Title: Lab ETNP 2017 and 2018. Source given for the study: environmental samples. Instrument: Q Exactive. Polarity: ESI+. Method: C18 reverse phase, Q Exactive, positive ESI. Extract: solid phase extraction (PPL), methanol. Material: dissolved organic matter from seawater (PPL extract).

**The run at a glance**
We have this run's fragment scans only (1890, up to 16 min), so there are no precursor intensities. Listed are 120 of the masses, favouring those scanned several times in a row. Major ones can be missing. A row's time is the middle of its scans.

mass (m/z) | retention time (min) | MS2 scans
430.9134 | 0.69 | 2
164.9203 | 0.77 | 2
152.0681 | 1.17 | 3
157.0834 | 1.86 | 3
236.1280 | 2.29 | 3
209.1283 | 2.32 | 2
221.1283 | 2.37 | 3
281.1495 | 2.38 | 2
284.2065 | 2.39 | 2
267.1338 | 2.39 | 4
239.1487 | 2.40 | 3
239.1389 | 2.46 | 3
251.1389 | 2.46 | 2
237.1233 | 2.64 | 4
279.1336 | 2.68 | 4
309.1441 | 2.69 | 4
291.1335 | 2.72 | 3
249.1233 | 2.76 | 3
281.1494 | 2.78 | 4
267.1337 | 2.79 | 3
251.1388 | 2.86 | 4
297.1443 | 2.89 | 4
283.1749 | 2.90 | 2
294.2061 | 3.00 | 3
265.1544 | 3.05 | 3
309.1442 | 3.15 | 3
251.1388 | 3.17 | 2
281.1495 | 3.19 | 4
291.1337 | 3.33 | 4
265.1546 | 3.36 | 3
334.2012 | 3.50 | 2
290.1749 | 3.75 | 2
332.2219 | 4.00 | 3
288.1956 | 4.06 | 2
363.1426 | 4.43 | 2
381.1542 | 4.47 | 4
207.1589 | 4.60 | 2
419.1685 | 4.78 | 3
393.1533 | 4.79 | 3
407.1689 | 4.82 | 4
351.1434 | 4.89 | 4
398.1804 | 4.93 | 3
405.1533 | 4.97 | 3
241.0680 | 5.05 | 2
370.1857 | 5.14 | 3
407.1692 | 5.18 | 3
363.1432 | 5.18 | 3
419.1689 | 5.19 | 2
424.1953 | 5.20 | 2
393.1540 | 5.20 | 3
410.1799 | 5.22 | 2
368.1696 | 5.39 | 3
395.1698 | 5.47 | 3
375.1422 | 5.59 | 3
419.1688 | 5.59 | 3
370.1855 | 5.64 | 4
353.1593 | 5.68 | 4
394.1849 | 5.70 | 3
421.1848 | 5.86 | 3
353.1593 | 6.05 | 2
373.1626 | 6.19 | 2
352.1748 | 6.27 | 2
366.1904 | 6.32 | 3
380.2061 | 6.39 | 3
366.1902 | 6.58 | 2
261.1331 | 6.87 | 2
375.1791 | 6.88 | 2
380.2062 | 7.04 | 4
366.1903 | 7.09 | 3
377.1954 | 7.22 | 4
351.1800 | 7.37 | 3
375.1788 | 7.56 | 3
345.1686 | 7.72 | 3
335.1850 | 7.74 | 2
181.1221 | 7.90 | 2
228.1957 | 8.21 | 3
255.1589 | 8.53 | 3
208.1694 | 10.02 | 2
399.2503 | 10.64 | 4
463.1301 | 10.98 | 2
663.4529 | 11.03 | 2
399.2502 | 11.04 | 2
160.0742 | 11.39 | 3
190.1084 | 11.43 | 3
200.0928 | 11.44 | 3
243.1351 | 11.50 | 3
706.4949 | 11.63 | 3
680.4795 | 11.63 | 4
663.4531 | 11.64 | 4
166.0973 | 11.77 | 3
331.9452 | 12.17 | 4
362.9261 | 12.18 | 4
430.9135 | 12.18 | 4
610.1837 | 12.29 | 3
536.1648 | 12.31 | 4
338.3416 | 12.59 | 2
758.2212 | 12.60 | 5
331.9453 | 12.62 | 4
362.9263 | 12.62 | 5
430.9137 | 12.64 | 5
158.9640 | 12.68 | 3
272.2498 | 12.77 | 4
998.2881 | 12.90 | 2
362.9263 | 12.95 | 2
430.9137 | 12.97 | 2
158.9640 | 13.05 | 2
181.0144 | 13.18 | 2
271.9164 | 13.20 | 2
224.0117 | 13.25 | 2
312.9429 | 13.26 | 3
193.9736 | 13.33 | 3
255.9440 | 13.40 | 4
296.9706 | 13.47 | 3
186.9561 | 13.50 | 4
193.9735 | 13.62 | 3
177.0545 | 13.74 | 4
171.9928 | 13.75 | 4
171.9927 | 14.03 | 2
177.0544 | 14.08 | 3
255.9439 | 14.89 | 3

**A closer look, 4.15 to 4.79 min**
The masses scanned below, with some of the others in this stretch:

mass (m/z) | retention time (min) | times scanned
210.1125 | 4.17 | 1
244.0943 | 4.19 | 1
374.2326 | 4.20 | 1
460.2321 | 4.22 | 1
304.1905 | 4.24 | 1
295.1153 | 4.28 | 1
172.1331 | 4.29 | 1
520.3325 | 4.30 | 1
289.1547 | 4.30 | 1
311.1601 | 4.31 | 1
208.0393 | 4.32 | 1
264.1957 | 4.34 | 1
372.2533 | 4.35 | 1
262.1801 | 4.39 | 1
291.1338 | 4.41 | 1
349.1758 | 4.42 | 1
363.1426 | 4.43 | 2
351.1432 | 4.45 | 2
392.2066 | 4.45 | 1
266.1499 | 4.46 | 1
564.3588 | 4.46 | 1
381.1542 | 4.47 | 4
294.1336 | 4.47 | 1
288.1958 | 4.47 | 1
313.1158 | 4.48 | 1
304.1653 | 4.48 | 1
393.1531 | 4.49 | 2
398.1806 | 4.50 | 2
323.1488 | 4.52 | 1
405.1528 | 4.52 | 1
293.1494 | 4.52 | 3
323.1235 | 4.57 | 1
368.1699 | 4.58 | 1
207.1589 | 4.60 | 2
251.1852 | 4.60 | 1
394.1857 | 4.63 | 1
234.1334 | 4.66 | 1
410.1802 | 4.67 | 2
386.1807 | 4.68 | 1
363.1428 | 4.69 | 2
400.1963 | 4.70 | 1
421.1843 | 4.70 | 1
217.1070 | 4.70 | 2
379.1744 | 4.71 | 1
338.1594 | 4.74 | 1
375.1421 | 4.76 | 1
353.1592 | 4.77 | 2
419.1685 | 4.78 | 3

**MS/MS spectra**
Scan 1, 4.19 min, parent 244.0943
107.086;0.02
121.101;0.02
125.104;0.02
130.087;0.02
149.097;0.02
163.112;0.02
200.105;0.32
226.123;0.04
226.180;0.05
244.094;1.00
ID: Ion C12H15NNaO3+, likely [M+Na]+ of C12H15NO3; structure open.
Peak assignments: 107.086: C8H11+ | 121.101: C9H13+ | 130.087: C6H12NO2+ | 149.097: C10H13O+ | 163.112: C11H15O+ | 200.105: C11H15NNaO+ | 244.094: precursor

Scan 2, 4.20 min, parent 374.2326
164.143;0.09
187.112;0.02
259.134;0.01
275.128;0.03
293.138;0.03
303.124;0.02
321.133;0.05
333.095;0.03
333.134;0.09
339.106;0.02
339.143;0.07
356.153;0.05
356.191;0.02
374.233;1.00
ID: Tentative composition C22H32NO4+. Another ion of the same compound would help confirm this.

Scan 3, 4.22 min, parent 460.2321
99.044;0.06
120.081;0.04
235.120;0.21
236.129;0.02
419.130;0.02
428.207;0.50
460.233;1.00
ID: Precursor loses CH4O to 428.207. Ranked ion formulas (unconfirmed): C25H34NO7+, score 0.63. Under C25H34NO7+: fragments: 428.207 C24H30NO6+, 99.044 C5H7O2+. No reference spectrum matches.

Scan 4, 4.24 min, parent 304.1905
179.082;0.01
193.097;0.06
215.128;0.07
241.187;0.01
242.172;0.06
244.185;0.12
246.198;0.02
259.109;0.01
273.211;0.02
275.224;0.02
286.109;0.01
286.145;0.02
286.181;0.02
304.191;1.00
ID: Tentative composition C18H26NO3+.

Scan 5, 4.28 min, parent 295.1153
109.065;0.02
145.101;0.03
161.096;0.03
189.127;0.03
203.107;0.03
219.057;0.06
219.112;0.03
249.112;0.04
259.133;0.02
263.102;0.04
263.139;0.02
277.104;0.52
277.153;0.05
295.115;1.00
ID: Ion C13H20NaO6+, likely [M+Na]+ of C13H20O6; structure open.
Peak assignments: 109.065: C7H9O+ | 145.101: C11H13+ | 161.096: C11H13O+ | 203.107: C13H15O2+ | 277.104: C13H18NaO5+ | 295.115: precursor

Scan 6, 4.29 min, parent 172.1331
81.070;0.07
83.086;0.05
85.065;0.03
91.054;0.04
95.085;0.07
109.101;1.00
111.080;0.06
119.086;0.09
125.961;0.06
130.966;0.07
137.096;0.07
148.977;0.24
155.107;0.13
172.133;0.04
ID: Ion C9H18NO2+, likely [M+NH4]+ of C9H14O2; structure open.
Peak assignments: 81.070: C6H9+ | 83.086: C6H11+ | 95.085: C7H11+ | 109.101: C8H13+ | 111.080: C7H11O+ | 119.086: C9H11+ | 137.096: C9H13O+ | 155.107: C9H15O2+ | 172.133: precursor

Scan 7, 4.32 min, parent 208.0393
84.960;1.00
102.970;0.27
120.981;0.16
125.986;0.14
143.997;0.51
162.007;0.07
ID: Likely calcium adduct ion: CaC7H10N3O2+.

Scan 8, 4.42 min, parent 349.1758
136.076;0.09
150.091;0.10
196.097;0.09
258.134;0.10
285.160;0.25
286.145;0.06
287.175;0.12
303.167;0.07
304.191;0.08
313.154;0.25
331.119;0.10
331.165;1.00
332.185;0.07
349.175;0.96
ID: Ion C18H25N2O5+, likely [M+H]+ of C18H24N2O5; structure open.
Peak assignments: 136.076: C8H10NO+ | 150.091: C9H12NO+ | 196.097: C10H14NO3+ | 258.134: C12H20NO5+ | 285.160: C17H21N2O2+ | 287.175: C17H23N2O2+ | 313.154: C18H21N2O3+ | 331.165: C18H23N2O4+ | 349.175: precursor

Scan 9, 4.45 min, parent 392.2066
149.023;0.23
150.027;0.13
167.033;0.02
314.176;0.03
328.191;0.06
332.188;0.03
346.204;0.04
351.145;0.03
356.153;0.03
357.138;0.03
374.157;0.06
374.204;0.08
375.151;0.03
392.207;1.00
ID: Tentative composition C21H30NO6+.

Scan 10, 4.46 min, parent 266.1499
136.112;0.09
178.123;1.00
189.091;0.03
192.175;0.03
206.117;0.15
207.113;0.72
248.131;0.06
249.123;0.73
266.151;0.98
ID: Tentative composition C13H20N3O3+.
Peak assignments: 136.112: C9H14N+ | 178.123: C11H16NO+ | 206.117: C12H16NO2+ | 207.113: C11H15N2O2+ | 249.123: C13H17N2O3+ | 266.151: precursor

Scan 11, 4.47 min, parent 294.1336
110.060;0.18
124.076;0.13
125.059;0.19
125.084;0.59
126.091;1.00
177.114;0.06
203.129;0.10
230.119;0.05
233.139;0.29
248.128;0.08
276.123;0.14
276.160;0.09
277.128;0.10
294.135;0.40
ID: Ion formula C15H20NO5+; adduct and structure open.
Peak assignments: 110.060: C6H8NO+ | 124.076: C7H10NO+ | 125.059: C7H9O2+ | 126.091: C7H12NO+ | 248.128: C14H18NO3+ | 276.123: C15H18NO4+ | 294.135: precursor

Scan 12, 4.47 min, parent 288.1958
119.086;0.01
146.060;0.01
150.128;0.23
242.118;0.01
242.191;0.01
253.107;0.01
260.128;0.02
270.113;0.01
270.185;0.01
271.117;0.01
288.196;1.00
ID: Ion formula C18H26NO2+; adduct and structure open.
Peak assignments: 146.060: C9H8NO+ | 150.128: C10H16N+ | 288.196: precursor

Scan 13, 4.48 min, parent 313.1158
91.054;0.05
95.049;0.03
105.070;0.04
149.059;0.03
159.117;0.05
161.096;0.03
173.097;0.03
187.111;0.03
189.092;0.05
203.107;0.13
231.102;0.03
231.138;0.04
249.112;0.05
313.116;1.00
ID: Tentative composition C15H18N2NaO4+. Another ion of the same compound would help confirm this.
Peak assignments: 91.054: C7H7+ | 95.049: C6H7O+ | 105.070: C8H9+ | 149.059: C9H9O2+ | 159.117: C12H15+ | 161.096: C11H13O+ | 173.097: C12H13O+ | 187.111: C13H15O+ | 189.092: C12H13O2+ | 203.107: C13H15O2+ | 231.102: C14H15O3+ | 249.112: C14H17O4+ | 313.116: precursor

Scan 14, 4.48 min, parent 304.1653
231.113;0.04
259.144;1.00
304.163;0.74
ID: Precursor loses CH3NO to 259.144. Ranked ion formulas (unconfirmed): C16H22N3O3+, score 0.73. The first would be C16H21N3O3 as [M+H]+. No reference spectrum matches.

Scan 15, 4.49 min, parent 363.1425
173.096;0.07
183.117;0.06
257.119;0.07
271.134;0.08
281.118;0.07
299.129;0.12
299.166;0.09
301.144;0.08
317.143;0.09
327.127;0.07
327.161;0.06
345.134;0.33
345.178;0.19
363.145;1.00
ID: Ion C19H23O7+, likely [M+H]+ of C19H22O7; structure open.
Peak assignments: 173.096: C12H13O+ | 183.117: C14H15+ | 271.134: C17H19O3+ | 281.118: C18H17O3+ | 301.144: C18H21O4+ | 345.134: C19H21O6+ | 363.145: precursor
Chance of each structure for C19H22O7 [M+H]+: 15% Nagilactone C, CC(C)c1oc(=O)cc2c1C(O)C1OC(=O)C3(C)C(O)C4OC4C2(C)C13 | 85% other

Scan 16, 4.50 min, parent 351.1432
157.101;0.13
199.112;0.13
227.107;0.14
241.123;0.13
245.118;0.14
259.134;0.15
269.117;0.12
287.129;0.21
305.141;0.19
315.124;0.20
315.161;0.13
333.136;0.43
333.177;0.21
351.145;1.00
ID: Ion C18H23O7+, likely [M+H]+ of C18H22O7; structure open.
Peak assignments: 157.101: C12H13+ | 199.112: C14H15O+ | 227.107: C15H15O2+ | 241.123: C16H17O2+ | 245.118: C15H17O3+ | 259.134: C16H19O3+ | 269.117: C17H17O3+ | 287.129: C17H19O4+ | 351.145: precursor

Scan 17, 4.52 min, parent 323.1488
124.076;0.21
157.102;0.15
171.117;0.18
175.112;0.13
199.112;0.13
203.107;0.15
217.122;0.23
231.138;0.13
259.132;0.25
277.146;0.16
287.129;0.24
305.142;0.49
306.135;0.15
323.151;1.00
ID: Precursor loses 2 H2O to 287.129, CH2O2 + H2O to 259.132. Low-mass fragments fit 171.117 C13H15+, 157.102 C12H13+, 124.076 C7H10NO+. No confident formula. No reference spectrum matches.

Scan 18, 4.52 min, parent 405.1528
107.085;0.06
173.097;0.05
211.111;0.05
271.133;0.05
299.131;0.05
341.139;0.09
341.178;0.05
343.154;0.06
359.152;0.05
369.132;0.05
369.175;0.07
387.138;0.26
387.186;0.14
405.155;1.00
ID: Tentative composition C21H25O8+. Another ion of the same compound would help confirm this.
Peak assignments: 107.085: C8H11+ | 173.097: C12H13O+ | 211.111: C15H15O+ | 271.133: C17H19O3+ | 341.139: C20H21O5+ | 343.154: C20H23O5+ | 369.132: C21H21O6+ | 405.155: precursor

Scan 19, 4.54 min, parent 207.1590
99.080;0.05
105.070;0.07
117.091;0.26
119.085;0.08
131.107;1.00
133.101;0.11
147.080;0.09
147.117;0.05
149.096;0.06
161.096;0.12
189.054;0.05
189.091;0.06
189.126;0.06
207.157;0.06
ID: Ion C10H23O4+, likely [M+H]+ of C10H22O4; structure open.
Peak assignments: 99.080: C6H11O+ | 105.070: C8H9+ | 117.091: C6H13O2+ | 119.085: C9H11+ | 131.107: C7H15O2+ | 207.157: precursor

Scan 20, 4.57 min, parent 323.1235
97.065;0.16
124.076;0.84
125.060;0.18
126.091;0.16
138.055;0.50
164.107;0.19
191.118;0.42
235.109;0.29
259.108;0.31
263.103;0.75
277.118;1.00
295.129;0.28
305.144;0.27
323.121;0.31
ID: Ion formula C15H19N2O6+; adduct and structure open.
Peak assignments: 97.065: C6H9O+ | 124.076: C7H10NO+ | 125.060: C7H9O2+ | 126.091: C7H12NO+ | 138.055: C7H8NO2+ | 164.107: C10H14NO+ | 191.118: C11H15N2O+ | 259.108: C14H15N2O3+ | 263.103: C13H15N2O4+ | 277.118: C14H17N2O4+ | 295.129: C14H19N2O5+ | 323.121: precursor

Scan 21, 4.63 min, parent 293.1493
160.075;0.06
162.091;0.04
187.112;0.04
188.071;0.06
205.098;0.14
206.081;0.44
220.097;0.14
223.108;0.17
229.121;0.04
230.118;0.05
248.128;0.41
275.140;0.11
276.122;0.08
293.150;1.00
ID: Ion formula C15H21N2O4+; adduct and structure open.
Peak assignments: 160.075: C10H10NO+ | 162.091: C10H12NO+ | 187.112: C13H15O+ | 188.071: C11H10NO2+ | 205.098: C11H13N2O2+ | 206.081: C11H12NO3+ | 220.097: C12H14NO3+ | 223.108: C11H15N2O3+ | 230.118: C14H16NO2+ | 248.128: C14H18NO3+ | 275.140: C15H19N2O3+ | 276.122: C15H18NO4+ | 293.150: precursor

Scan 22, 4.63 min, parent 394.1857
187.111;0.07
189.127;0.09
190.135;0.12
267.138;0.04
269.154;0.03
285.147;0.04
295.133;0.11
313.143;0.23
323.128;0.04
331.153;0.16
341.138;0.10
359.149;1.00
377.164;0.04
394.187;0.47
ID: Ion C20H28NO7+, likely [M+NH4]+ of C20H24O7; structure open.
Peak assignments: 187.111: C13H15O+ | 189.127: C13H17O+ | 190.135: C13H18O+• | 285.147: C18H21O3+ | 295.133: C19H19O3+ | 313.143: C19H21O4+ | 331.153: C19H23O5+ | 341.138: C20H21O5+ | 359.149: C20H23O6+ | 394.187: precursor

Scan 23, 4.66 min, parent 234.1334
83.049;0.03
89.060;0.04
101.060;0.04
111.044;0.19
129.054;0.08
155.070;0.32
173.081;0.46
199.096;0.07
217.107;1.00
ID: Ion formula C10H20NO5+; adduct and structure open.
Peak assignments: 111.044: C6H7O2+ | 129.054: C6H9O3+ | 155.070: C8H11O3+ | 173.081: C8H13O4+ | 199.096: C10H15O4+ | 217.107: C10H17O5+

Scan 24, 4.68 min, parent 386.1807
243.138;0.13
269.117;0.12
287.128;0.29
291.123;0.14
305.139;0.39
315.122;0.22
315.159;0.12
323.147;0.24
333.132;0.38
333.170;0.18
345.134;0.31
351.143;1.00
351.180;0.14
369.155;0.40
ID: Ion C18H28NO8+, likely [M+NH4]+ of C18H24O8; structure open.
Peak assignments: 243.138: C16H19O2+ | 269.117: C17H17O3+ | 287.128: C17H19O4+ | 291.123: C16H19O5+ | 305.139: C17H21O5+ | 315.122: C18H19O5+ | 333.132: C18H21O6+ | 351.143: C18H23O7+ | 369.155: C18H25O8+

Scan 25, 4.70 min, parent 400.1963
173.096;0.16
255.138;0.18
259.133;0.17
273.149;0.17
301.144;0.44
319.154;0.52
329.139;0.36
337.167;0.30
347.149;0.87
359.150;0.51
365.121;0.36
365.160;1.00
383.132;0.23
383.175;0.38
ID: Ion C19H30NO8+, likely [M+NH4]+ of C19H26O8; structure open.
Peak assignments: 173.096: C12H13O+ | 255.138: C17H19O2+ | 259.133: C16H19O3+ | 273.149: C17H21O3+ | 301.144: C18H21O4+ | 319.154: C18H23O5+ | 329.139: C19H21O5+ | 347.149: C19H23O6+ | 365.160: C19H25O7+

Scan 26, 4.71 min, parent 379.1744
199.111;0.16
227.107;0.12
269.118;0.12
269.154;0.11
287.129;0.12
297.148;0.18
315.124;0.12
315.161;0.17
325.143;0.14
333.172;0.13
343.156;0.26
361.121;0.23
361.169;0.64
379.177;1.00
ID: Ion C20H27O7+, likely [M+H]+ of C20H26O7; structure open.
Peak assignments: 199.111: C14H15O+ | 227.107: C15H15O2+ | 269.154: C18H21O2+ | 287.129: C17H19O4+ | 297.148: C19H21O3+ | 325.143: C20H21O4+ | 379.177: precursor

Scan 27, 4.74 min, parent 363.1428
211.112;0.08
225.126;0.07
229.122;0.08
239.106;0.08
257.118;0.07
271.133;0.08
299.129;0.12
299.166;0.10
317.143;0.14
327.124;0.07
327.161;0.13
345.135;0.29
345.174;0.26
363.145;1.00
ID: Ion C19H23O7+, likely [M+H]+ of C19H22O7; structure open.
Peak assignments: 211.112: C15H15O+ | 225.126: C16H17O+ | 229.122: C15H17O2+ | 239.106: C16H15O2+ | 257.118: C16H17O3+ | 271.133: C17H19O3+ | 327.124: C19H19O5+ | 363.145: precursor

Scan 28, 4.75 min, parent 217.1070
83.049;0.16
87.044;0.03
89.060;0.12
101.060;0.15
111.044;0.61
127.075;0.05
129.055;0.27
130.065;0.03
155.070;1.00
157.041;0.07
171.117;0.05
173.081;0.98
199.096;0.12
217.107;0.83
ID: Ion formula C10H17O5+; adduct and structure open.
Peak assignments: 83.049: C5H7O+ | 89.060: C4H9O2+ | 101.060: C5H9O2+ | 111.044: C6H7O2+ | 127.075: C7H11O2+ | 129.055: C6H9O3+ | 155.070: C8H11O3+ | 173.081: C8H13O4+ | 199.096: C10H15O4+ | 217.107: precursor

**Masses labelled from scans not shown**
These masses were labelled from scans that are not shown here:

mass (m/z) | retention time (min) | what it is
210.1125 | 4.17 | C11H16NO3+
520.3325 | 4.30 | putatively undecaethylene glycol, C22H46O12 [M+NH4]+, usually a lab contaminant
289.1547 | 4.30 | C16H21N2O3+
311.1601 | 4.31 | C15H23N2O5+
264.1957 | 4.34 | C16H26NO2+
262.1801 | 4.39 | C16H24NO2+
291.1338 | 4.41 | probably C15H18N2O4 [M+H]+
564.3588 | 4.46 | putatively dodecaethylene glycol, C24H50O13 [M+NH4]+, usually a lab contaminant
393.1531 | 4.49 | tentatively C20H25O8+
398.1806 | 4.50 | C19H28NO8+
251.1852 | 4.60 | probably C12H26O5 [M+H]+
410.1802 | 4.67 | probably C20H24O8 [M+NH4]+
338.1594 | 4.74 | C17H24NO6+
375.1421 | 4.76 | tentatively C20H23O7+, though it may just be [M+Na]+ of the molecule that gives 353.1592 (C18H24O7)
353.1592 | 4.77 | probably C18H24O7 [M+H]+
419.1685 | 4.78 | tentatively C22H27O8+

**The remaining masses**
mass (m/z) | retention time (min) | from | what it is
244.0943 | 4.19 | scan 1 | probably C12H15NO3 [M+Na]+
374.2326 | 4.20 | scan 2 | tentatively C22H32NO4+
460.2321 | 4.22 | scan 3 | not assigned
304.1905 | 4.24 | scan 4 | tentatively C18H26NO3+
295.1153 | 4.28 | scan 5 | probably C13H20O6 [M+Na]+
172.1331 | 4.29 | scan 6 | probably C9H14O2 [M+NH4]+
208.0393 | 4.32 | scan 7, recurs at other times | probably a calcium adduct ion (perhaps background, or a peak's tail)
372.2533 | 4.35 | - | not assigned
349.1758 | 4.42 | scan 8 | probably C18H24N2O5 [M+H]+
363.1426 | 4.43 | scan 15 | probably C19H22O7 [M+H]+
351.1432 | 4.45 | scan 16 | probably C18H22O7 [M+H]+
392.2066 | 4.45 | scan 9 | tentatively C21H30NO6+
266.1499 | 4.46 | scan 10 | tentatively C13H20N3O3+
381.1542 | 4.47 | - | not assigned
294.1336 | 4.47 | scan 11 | C15H20NO5+
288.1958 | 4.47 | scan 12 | C18H26NO2+
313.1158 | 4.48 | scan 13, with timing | probably [M+Na]+ of the molecule that gives 291.1338 (C15H18N2O4)
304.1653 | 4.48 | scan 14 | not assigned
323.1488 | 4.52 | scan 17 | not assigned
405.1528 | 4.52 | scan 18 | tentatively C21H25O8+
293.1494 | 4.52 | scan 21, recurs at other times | C15H21N2O4+ (perhaps background, or a peak's tail)
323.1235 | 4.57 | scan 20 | C15H19N2O6+
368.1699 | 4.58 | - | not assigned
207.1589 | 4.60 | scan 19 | probably C10H22O4 [M+H]+
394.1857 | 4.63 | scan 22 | probably C20H24O7 [M+NH4]+
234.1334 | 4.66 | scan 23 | C10H20NO5+
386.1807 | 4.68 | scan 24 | probably C18H24O8 [M+NH4]+
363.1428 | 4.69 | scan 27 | probably C19H22O7 [M+H]+
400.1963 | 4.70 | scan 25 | probably C19H26O8 [M+NH4]+
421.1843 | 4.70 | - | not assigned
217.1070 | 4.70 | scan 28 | C10H17O5+
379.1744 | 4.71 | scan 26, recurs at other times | probably C20H26O7 [M+H]+ (perhaps background, or a peak's tail)

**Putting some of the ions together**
- At 4.41 min, 2 masses probably come from one molecule, C15H18N2O4: 291.1338 [M+H]+ and 313.1158 [M+Na]+.